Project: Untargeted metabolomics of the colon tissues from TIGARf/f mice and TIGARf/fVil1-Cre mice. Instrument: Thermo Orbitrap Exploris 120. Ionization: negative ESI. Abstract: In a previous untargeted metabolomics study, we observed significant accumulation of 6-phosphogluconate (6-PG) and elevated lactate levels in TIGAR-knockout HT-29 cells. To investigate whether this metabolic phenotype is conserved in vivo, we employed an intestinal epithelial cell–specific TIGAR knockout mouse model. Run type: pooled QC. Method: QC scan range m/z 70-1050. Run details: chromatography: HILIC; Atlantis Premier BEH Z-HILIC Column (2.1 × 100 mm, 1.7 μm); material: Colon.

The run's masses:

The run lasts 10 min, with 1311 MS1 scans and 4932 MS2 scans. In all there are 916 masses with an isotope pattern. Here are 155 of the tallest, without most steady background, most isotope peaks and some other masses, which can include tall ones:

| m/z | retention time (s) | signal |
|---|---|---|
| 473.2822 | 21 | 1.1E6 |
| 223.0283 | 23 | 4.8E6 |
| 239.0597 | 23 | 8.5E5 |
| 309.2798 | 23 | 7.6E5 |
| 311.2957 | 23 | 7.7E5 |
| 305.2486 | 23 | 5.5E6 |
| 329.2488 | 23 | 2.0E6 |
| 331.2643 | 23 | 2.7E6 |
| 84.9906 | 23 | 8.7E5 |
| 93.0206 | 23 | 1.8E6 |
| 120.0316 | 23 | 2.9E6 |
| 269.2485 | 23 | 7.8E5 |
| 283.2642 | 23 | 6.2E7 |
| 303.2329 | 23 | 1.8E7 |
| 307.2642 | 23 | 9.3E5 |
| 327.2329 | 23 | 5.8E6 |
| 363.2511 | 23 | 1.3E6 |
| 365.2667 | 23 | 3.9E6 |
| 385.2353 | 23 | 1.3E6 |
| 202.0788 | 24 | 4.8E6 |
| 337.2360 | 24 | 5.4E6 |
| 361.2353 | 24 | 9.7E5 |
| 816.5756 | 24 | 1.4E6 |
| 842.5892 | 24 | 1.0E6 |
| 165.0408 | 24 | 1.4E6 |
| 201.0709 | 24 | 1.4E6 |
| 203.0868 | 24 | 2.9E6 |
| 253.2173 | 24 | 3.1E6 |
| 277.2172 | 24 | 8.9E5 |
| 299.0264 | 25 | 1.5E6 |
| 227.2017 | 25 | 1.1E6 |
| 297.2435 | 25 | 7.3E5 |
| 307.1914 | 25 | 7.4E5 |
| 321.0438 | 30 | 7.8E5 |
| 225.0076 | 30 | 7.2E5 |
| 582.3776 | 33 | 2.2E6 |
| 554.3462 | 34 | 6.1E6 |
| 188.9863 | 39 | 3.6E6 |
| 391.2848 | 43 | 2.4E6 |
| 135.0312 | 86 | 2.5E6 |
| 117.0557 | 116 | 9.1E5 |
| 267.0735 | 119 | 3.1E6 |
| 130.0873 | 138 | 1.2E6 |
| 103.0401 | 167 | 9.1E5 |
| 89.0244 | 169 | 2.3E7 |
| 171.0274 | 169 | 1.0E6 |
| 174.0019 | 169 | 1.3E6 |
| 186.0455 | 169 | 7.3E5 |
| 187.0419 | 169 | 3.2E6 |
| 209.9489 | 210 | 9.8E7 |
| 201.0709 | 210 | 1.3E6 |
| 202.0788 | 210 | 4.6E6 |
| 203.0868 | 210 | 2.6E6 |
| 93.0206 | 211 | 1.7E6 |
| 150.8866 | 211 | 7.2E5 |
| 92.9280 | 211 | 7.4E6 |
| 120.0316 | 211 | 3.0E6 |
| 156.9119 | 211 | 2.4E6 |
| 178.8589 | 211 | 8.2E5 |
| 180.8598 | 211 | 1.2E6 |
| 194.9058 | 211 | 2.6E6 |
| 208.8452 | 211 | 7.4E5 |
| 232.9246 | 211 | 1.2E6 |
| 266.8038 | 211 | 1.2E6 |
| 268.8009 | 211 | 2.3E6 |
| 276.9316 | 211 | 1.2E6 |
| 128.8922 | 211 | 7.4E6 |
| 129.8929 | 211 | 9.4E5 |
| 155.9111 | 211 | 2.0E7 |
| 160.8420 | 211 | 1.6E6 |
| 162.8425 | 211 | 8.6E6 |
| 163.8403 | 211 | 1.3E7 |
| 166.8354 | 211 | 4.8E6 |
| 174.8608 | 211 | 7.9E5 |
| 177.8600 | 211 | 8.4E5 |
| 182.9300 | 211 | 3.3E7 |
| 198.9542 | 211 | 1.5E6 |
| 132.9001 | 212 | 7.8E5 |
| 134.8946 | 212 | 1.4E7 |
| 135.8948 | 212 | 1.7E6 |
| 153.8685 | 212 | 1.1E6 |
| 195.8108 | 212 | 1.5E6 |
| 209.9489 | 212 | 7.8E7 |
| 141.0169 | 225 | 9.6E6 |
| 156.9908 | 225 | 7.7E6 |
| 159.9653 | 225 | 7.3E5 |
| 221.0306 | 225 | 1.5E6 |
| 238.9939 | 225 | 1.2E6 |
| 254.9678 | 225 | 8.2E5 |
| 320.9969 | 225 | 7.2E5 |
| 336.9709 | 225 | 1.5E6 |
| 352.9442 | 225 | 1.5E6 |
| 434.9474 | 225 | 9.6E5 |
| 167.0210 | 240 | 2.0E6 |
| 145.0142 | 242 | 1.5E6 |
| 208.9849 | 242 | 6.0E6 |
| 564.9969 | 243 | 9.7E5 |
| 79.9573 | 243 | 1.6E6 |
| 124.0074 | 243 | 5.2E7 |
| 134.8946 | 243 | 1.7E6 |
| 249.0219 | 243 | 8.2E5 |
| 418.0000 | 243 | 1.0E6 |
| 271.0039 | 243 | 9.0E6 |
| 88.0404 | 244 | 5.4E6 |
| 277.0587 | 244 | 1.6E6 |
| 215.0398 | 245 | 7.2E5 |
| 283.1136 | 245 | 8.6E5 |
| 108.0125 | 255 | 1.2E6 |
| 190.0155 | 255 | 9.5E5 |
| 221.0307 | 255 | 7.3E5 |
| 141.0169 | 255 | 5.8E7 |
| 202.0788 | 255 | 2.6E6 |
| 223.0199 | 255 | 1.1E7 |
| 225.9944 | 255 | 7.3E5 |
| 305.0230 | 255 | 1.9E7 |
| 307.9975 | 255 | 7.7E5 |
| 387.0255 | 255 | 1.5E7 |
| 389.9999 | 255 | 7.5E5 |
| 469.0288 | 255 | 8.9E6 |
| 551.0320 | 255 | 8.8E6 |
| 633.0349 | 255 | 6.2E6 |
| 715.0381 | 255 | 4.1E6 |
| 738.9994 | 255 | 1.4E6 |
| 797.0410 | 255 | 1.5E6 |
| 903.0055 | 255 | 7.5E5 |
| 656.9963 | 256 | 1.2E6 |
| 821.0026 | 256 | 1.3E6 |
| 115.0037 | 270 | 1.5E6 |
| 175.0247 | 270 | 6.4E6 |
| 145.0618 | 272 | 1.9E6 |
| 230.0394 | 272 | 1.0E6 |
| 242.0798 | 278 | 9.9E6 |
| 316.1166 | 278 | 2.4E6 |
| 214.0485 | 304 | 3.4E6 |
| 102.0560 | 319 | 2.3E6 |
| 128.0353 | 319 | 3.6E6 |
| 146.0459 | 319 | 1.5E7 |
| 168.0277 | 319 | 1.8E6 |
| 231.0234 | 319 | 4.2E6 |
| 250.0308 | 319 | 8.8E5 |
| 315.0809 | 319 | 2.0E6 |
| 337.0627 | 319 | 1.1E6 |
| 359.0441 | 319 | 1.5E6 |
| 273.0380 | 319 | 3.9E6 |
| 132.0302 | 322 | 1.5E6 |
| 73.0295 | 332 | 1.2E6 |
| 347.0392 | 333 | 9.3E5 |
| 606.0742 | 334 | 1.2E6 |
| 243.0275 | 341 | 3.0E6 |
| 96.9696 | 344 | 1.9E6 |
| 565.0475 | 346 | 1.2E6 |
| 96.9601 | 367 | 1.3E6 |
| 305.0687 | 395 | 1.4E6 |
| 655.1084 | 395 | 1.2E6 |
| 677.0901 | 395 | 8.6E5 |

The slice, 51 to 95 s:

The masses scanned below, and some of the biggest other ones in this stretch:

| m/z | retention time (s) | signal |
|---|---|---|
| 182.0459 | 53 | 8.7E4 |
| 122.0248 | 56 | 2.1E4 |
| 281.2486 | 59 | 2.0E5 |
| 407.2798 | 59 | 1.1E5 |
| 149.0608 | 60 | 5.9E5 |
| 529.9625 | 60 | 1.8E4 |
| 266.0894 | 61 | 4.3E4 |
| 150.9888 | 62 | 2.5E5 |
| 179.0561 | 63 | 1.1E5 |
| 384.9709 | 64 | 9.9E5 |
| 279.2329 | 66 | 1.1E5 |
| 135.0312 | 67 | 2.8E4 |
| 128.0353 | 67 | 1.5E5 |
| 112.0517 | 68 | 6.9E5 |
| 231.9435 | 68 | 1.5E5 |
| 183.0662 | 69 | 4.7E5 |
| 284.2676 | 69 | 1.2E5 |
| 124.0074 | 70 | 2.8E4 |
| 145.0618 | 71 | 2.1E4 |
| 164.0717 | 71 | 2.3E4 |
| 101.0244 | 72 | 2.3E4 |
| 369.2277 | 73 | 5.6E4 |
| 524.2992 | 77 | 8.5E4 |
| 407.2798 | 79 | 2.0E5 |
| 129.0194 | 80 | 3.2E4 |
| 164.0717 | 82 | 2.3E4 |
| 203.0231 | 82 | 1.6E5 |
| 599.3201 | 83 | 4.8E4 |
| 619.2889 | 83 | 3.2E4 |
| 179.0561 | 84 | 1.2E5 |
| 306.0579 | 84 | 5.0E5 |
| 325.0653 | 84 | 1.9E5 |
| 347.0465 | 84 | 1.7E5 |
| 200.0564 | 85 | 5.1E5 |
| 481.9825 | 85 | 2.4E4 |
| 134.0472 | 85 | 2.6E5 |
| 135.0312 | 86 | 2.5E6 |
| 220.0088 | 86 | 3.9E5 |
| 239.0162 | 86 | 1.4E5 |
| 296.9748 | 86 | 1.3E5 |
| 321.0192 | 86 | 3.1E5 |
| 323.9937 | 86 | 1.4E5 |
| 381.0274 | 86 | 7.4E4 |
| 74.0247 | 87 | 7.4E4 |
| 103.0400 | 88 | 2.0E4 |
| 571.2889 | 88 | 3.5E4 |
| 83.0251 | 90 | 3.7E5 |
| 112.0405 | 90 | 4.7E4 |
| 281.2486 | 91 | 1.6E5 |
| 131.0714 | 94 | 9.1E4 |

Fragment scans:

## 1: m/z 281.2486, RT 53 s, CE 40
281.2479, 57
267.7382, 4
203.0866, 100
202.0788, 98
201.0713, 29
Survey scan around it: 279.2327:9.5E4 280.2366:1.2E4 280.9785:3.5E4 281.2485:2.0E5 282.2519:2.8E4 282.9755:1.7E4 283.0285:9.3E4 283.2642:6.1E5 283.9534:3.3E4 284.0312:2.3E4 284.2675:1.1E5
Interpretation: The ion is C18H33O2-. Some main peaks are unassigned, so the spectrum may be mixed.

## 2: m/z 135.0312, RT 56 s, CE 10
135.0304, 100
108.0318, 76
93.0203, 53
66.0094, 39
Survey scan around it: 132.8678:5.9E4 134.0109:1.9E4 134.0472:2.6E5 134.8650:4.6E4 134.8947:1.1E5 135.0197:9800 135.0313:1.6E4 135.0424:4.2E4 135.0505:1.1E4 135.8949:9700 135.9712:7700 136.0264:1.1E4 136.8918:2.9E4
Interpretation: The ion is C5H3N4O-. (p = 1.00) The spectrum may be mixed.

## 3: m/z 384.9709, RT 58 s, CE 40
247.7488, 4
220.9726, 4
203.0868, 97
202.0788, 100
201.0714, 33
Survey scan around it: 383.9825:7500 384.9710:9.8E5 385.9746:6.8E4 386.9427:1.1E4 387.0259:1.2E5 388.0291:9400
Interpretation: Candidate ion formulas, none certain: C16H11Cl2O5S-, score 0.17.

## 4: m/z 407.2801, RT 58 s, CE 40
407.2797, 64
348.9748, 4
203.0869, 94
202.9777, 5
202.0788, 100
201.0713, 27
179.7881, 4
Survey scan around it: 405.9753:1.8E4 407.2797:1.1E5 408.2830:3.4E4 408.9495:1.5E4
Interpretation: The ion is C24H39O5-.

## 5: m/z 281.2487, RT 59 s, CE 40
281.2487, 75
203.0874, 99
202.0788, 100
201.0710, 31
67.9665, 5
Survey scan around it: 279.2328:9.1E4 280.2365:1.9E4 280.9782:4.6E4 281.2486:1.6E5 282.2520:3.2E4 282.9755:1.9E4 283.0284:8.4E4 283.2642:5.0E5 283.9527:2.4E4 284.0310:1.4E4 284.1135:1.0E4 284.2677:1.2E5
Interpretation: The ion is C18H33O2-. Some main peaks are unassigned, so the spectrum may be mixed.

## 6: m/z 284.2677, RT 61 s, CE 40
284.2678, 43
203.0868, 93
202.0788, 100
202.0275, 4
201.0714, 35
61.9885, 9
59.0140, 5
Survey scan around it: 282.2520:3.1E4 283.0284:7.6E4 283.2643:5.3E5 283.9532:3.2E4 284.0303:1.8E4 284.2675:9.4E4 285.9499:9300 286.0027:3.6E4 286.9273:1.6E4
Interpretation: The ion is C18H35O2-. The selected precursor is its M+1 isotope peak.

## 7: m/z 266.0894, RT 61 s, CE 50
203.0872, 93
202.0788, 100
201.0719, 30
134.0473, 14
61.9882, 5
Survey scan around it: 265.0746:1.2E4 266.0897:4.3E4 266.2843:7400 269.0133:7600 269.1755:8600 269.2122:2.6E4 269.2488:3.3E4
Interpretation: Best ion formula, uncertain: C10H12N5O4-. Some main peaks are unassigned, so the spectrum may be mixed.

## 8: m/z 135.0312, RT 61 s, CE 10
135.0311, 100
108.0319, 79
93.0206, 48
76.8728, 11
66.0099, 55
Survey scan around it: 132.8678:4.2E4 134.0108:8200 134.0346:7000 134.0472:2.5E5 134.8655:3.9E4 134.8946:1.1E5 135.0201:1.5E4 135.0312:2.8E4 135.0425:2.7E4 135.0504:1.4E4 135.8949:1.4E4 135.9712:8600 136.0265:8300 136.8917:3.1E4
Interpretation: The ion is C5H3N4O-. (p = 1.00) The spectrum may be mixed.

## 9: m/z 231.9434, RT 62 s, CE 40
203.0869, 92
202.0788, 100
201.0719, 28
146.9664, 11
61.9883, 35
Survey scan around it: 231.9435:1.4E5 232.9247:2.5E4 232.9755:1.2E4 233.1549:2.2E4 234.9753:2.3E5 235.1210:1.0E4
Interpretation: Reads as salt cluster ion (N3O9Na2-). This scan alone may not settle the call. (p = 0.95)

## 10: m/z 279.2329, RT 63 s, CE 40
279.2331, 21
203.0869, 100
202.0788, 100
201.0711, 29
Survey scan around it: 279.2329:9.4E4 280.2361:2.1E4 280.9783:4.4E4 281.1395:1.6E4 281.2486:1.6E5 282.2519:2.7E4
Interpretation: Best ion formula, uncertain: C18H31O2-. Some main peaks are unassigned, so the spectrum may be mixed.

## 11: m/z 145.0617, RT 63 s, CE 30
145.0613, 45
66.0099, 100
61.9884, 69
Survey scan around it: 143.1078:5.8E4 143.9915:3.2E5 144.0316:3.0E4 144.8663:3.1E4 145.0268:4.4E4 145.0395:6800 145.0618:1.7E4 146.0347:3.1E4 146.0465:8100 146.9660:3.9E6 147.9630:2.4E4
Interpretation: The ion is C5H9N2O3-. The spectrum may be mixed.

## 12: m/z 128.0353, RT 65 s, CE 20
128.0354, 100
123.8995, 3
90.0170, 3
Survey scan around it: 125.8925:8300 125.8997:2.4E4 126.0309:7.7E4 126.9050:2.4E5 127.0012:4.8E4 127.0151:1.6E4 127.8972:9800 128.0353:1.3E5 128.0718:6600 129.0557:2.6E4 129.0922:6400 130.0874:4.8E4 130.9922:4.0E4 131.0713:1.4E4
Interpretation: Best ion formula, uncertain: C5H6NO3-. This scan alone may not settle the call.

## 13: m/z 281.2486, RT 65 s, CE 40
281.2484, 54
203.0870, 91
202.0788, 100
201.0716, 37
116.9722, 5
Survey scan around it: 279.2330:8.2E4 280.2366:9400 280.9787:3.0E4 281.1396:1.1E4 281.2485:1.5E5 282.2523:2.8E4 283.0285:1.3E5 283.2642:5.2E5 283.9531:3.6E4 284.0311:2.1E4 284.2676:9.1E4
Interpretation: The ion is C18H33O2-. Some main peaks are unassigned, so the spectrum may be mixed.

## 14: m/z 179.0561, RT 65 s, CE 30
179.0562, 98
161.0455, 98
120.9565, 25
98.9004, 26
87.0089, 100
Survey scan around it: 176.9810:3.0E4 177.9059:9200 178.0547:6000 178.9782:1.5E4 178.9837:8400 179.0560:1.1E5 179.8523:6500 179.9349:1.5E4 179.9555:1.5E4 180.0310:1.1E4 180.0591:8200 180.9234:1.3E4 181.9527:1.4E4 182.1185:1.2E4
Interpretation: Likely formula C6H12O6 ([M-H]-, ion C6H11O6-). (p = 0.84).
Peak assignments: 87.0089 = C3H3O3- loss of C3H8O3; 161.0455 = C6H9O5- loss of H2O; 179.0562 = C6H11O6- precursor
Possible structures for C6H12O6 [M-H]- (probability): 0.43 myo-Inositol, OC1C(O)C(O)C(O)C(O)C1O; 0.57 none of these

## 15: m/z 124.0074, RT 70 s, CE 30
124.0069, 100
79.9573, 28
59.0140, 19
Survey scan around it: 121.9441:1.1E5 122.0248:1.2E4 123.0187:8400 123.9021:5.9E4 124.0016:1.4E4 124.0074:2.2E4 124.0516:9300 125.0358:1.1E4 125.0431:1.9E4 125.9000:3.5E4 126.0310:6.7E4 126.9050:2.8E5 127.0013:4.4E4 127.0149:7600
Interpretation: Likely formula C2H7NO3S ([M-H]-, ion C2H6NO3S-). (p = 0.99).
Peak assignments: 59.0140 = C2H3O2- loss of H3NOS; 124.0069 = C2H6NO3S- precursor
Possible structures for C2H7NO3S [M-H]- (probability): 0.13 Taurine, NCCS(=O)(=O)O; 0.07 dimethylsulfamic acid, CN(C)S(=O)(=O)O; 0.80 none of these

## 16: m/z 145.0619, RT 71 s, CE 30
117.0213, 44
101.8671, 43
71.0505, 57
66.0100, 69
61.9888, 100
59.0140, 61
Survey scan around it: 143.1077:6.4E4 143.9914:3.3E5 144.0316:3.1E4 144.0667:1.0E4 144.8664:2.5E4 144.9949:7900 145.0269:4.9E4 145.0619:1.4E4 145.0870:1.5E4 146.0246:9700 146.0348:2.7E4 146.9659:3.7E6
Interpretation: The ion is C5H9N2O3-. (p = 0.99).
Peak assignments: 59.0140 = C2H3O2- loss of C3H6N2O; 71.0505 = C4H7O- loss of CH2N2O2

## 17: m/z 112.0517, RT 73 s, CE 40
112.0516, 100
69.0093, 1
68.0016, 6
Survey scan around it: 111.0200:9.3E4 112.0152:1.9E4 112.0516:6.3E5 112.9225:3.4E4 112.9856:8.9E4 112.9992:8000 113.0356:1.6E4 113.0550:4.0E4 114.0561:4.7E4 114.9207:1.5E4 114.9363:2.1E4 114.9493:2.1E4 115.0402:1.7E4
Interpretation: Likely formula C4H7N3O ([M-H]-, ion C4H6N3O-). (p = 0.99).
Peak assignments: 68.0016 = C2N2O-•; 69.0093 = C2HN2O- loss of C2H5N; 112.0516 = C4H6N3O- precursor
Possible structures for C4H7N3O [M-H]- (probability): 0.19 3-cyano-1,1-dimethylurea, CN(C)C(=O)NC#N; 0.13 Creatinine, CN1CC(=O)NC1=N; 0.68 none of these

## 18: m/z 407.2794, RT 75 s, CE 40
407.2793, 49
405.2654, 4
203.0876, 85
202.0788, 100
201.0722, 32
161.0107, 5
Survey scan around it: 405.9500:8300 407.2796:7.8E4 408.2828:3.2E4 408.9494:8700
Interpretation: The ion is C24H39O5-.

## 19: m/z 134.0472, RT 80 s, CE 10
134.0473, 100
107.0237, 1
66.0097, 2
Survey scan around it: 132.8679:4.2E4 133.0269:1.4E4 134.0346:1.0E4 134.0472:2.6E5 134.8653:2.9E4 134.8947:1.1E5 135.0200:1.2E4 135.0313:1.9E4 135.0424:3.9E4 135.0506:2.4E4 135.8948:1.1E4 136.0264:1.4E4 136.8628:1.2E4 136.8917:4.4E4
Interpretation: The ion is C5H4N5-. (p = 1.00)

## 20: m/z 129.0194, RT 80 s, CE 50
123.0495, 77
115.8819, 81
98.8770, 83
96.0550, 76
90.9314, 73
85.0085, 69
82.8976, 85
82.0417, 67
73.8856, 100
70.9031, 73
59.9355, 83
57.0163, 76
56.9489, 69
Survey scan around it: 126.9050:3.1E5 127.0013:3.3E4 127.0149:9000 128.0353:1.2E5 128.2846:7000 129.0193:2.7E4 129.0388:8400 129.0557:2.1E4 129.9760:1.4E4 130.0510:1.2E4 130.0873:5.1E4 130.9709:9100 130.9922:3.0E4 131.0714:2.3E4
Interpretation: Best ion formula, uncertain: C5H5O4-. Some main peaks are unassigned, so the spectrum may be mixed. The spectrum may be mixed.

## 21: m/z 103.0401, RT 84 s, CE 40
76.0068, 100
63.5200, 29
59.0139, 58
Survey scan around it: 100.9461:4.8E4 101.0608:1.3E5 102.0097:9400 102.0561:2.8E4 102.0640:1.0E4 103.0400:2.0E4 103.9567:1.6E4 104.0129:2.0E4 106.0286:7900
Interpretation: The ion is C4H7O3-. This scan alone may not settle the call.

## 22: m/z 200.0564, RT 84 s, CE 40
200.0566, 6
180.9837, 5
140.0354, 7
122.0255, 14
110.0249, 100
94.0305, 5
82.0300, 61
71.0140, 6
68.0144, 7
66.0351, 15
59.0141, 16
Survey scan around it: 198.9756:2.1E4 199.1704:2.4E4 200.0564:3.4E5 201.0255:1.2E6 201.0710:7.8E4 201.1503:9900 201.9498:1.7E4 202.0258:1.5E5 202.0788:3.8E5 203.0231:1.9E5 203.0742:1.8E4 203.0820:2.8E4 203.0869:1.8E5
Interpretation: Formula only (level 4): C8H11NO5, [M-H]-.
Peak assignments: 59.0141 = C2H3O2-; 66.0351 = C4H4N-; 68.0144 = C3H2NO-; 71.0140 = C3H3O2-; 82.0300 = C4H4NO-; 94.0305 = C5H4NO-; 110.0249 = C5H4NO2- loss of C3H6O3; 122.0255 = C6H4NO2- loss of C2H6O3; 140.0354 = C6H6NO3- loss of C2H4O2; 200.0566 = C8H10NO5- precursor

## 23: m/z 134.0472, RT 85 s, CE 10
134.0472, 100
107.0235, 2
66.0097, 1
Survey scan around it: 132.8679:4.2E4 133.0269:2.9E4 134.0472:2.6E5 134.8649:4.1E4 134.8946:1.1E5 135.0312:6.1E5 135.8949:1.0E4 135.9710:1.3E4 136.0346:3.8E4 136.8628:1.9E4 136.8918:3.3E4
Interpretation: The ion is C5H4N5-. (p = 1.00)

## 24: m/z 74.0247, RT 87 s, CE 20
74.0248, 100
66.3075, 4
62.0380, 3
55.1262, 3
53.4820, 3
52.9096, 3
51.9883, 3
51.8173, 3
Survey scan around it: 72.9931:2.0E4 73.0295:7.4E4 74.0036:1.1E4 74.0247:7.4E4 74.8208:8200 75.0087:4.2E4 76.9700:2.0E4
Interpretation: Best ion formula, uncertain: C2H4NO2-.

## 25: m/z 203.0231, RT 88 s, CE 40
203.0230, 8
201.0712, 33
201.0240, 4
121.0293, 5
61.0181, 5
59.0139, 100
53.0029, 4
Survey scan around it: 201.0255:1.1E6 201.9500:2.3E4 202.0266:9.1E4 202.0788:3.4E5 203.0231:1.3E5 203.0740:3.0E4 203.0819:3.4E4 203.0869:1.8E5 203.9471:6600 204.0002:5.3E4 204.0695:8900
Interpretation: Fragments with one fitting formula: 121.0293 C7H5O2-, 59.0139 C2H3O2-. The spectrum may be mixed.

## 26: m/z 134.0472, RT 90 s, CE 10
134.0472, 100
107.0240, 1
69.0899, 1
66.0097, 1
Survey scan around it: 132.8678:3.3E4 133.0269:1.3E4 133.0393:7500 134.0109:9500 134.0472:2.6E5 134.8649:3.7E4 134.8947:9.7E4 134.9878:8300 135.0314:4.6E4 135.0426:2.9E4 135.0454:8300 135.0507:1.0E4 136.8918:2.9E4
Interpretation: The ion is C5H4N5-. (p = 0.99)

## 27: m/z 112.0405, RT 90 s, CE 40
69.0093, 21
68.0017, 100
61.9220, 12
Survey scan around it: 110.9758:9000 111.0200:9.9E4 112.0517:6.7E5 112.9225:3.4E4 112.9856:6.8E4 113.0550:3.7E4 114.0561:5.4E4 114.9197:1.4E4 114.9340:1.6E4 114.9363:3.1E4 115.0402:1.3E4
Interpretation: Best ion formula, uncertain: C5H6NO2-. The spectrum may be mixed.

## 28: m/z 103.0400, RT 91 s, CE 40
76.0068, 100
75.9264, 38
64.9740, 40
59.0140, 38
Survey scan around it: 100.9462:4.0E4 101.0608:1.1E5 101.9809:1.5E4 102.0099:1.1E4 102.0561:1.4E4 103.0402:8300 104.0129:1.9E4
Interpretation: The ion is C4H7O3-.

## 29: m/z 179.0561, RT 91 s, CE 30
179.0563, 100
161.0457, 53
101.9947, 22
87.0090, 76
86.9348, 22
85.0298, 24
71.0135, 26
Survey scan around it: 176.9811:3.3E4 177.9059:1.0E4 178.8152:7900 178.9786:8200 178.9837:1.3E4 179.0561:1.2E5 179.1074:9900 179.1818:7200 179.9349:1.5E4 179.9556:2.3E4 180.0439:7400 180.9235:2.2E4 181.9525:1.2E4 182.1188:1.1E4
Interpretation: Likely formula C6H12O6 ([M-H]-, ion C6H11O6-). (p = 0.95).
Peak assignments: 71.0135 = C3H3O2-; 85.0298 = C4H5O2- loss of C2H6O4; 87.0090 = C3H3O3- loss of C3H8O3; 161.0457 = C6H9O5- loss of H2O; 179.0563 = C6H11O6- precursor
Possible structures for C6H12O6 [M-H]- (probability): 0.34 myo-Inositol, OC1C(O)C(O)C(O)C(O)C1O; 0.66 none of these

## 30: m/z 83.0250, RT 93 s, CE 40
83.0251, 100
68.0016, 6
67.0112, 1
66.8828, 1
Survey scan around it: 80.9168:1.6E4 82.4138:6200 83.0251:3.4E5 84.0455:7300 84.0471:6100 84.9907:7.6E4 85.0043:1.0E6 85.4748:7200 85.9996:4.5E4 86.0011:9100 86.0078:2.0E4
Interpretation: Likely formula C3H4N2O ([M-H]-, ion C3H3N2O-). (p = 0.94).
Peak assignments: 68.0016 = C2N2O-•; 83.0251 = C3H3N2O- precursor
Possible structures for C3H4N2O [M-H]- (probability): 0.12 1,3-Dihydroimidazol-2-one, O=c1[nH]cc[nH]1; 0.88 none of these

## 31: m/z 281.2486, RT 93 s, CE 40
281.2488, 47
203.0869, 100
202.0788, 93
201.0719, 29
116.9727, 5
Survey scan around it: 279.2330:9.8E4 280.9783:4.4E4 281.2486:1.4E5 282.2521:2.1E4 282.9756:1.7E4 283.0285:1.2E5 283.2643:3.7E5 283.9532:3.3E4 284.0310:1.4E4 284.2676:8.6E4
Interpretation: The ion is C18H33O2-. Some main peaks are unassigned, so the spectrum may be mixed.

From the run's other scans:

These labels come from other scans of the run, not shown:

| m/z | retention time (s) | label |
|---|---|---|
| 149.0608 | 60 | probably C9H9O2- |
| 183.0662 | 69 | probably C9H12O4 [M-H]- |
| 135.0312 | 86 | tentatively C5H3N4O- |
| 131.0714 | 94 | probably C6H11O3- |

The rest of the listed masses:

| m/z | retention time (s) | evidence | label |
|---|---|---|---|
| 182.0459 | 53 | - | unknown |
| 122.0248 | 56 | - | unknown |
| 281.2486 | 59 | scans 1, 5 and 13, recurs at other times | probably C18H33O2- (the spectrum may be mixed) (perhaps background, or a peak's tail) |
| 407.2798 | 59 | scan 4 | probably C24H39O5- |
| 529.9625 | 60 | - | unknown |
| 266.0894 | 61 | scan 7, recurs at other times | tentatively C10H12N5O4- (the spectrum may be mixed) (perhaps background, or a peak's tail) |
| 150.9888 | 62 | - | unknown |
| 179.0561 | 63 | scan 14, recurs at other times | probably C6H12O6 [M-H]- (perhaps background, or a peak's tail) |
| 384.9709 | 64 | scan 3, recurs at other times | unknown (perhaps background, or a peak's tail) |
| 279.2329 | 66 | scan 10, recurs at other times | tentatively C18H31O2- (the spectrum may be mixed) (perhaps background, or a peak's tail) |
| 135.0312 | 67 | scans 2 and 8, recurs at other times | C5H3N4O- (the spectrum may be mixed) (perhaps background, or a peak's tail) |
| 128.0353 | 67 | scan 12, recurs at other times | tentatively C5H6NO3- (perhaps background, or a peak's tail) |
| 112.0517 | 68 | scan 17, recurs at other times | probably C4H7N3O [M-H]- (perhaps background, or a peak's tail) |
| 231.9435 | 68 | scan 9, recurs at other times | probably a salt cluster ion (perhaps background, or a peak's tail) |
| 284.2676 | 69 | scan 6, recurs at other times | perhaps an isotope peak of C18H35O2- (perhaps background, or a peak's tail) |
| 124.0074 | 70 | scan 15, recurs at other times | probably C2H7NO3S [M-H]- (perhaps background, or a peak's tail) |
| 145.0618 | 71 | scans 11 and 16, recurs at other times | probably C5H9N2O3- (the spectrum may be mixed) (perhaps background, or a peak's tail) |
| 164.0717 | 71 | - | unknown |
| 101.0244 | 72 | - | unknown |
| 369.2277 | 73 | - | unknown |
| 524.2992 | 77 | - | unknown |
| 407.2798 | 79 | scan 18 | probably C24H39O5- |
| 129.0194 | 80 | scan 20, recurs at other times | tentatively C5H5O4- (the spectrum may be mixed) (perhaps background, or a peak's tail) |
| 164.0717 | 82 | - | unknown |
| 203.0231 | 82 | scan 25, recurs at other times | unknown (perhaps background, or a peak's tail) |
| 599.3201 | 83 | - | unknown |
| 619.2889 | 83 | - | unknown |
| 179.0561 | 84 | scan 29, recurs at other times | probably C6H12O6 [M-H]- (perhaps background, or a peak's tail) |
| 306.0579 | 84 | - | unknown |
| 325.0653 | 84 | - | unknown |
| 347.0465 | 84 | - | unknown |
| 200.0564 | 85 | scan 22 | probably C8H11NO5 [M-H]- |
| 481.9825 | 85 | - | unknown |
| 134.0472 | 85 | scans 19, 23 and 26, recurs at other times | C5H4N5- (perhaps background, or a peak's tail) |
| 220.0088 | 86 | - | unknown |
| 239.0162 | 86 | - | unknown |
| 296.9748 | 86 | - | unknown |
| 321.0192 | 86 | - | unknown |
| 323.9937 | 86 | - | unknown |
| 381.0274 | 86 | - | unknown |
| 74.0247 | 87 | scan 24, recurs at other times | tentatively C2H4NO2- (perhaps background, or a peak's tail) |
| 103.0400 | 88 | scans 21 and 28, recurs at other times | probably C4H7O3- (perhaps background, or a peak's tail) |
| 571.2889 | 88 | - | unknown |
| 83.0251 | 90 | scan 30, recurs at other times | probably C3H4N2O [M-H]- (perhaps background, or a peak's tail) |
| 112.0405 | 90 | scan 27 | tentatively C5H6NO2- (the spectrum may be mixed) |
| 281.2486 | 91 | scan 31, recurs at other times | probably C18H33O2- (the spectrum may be mixed) (perhaps background, or a peak's tail) |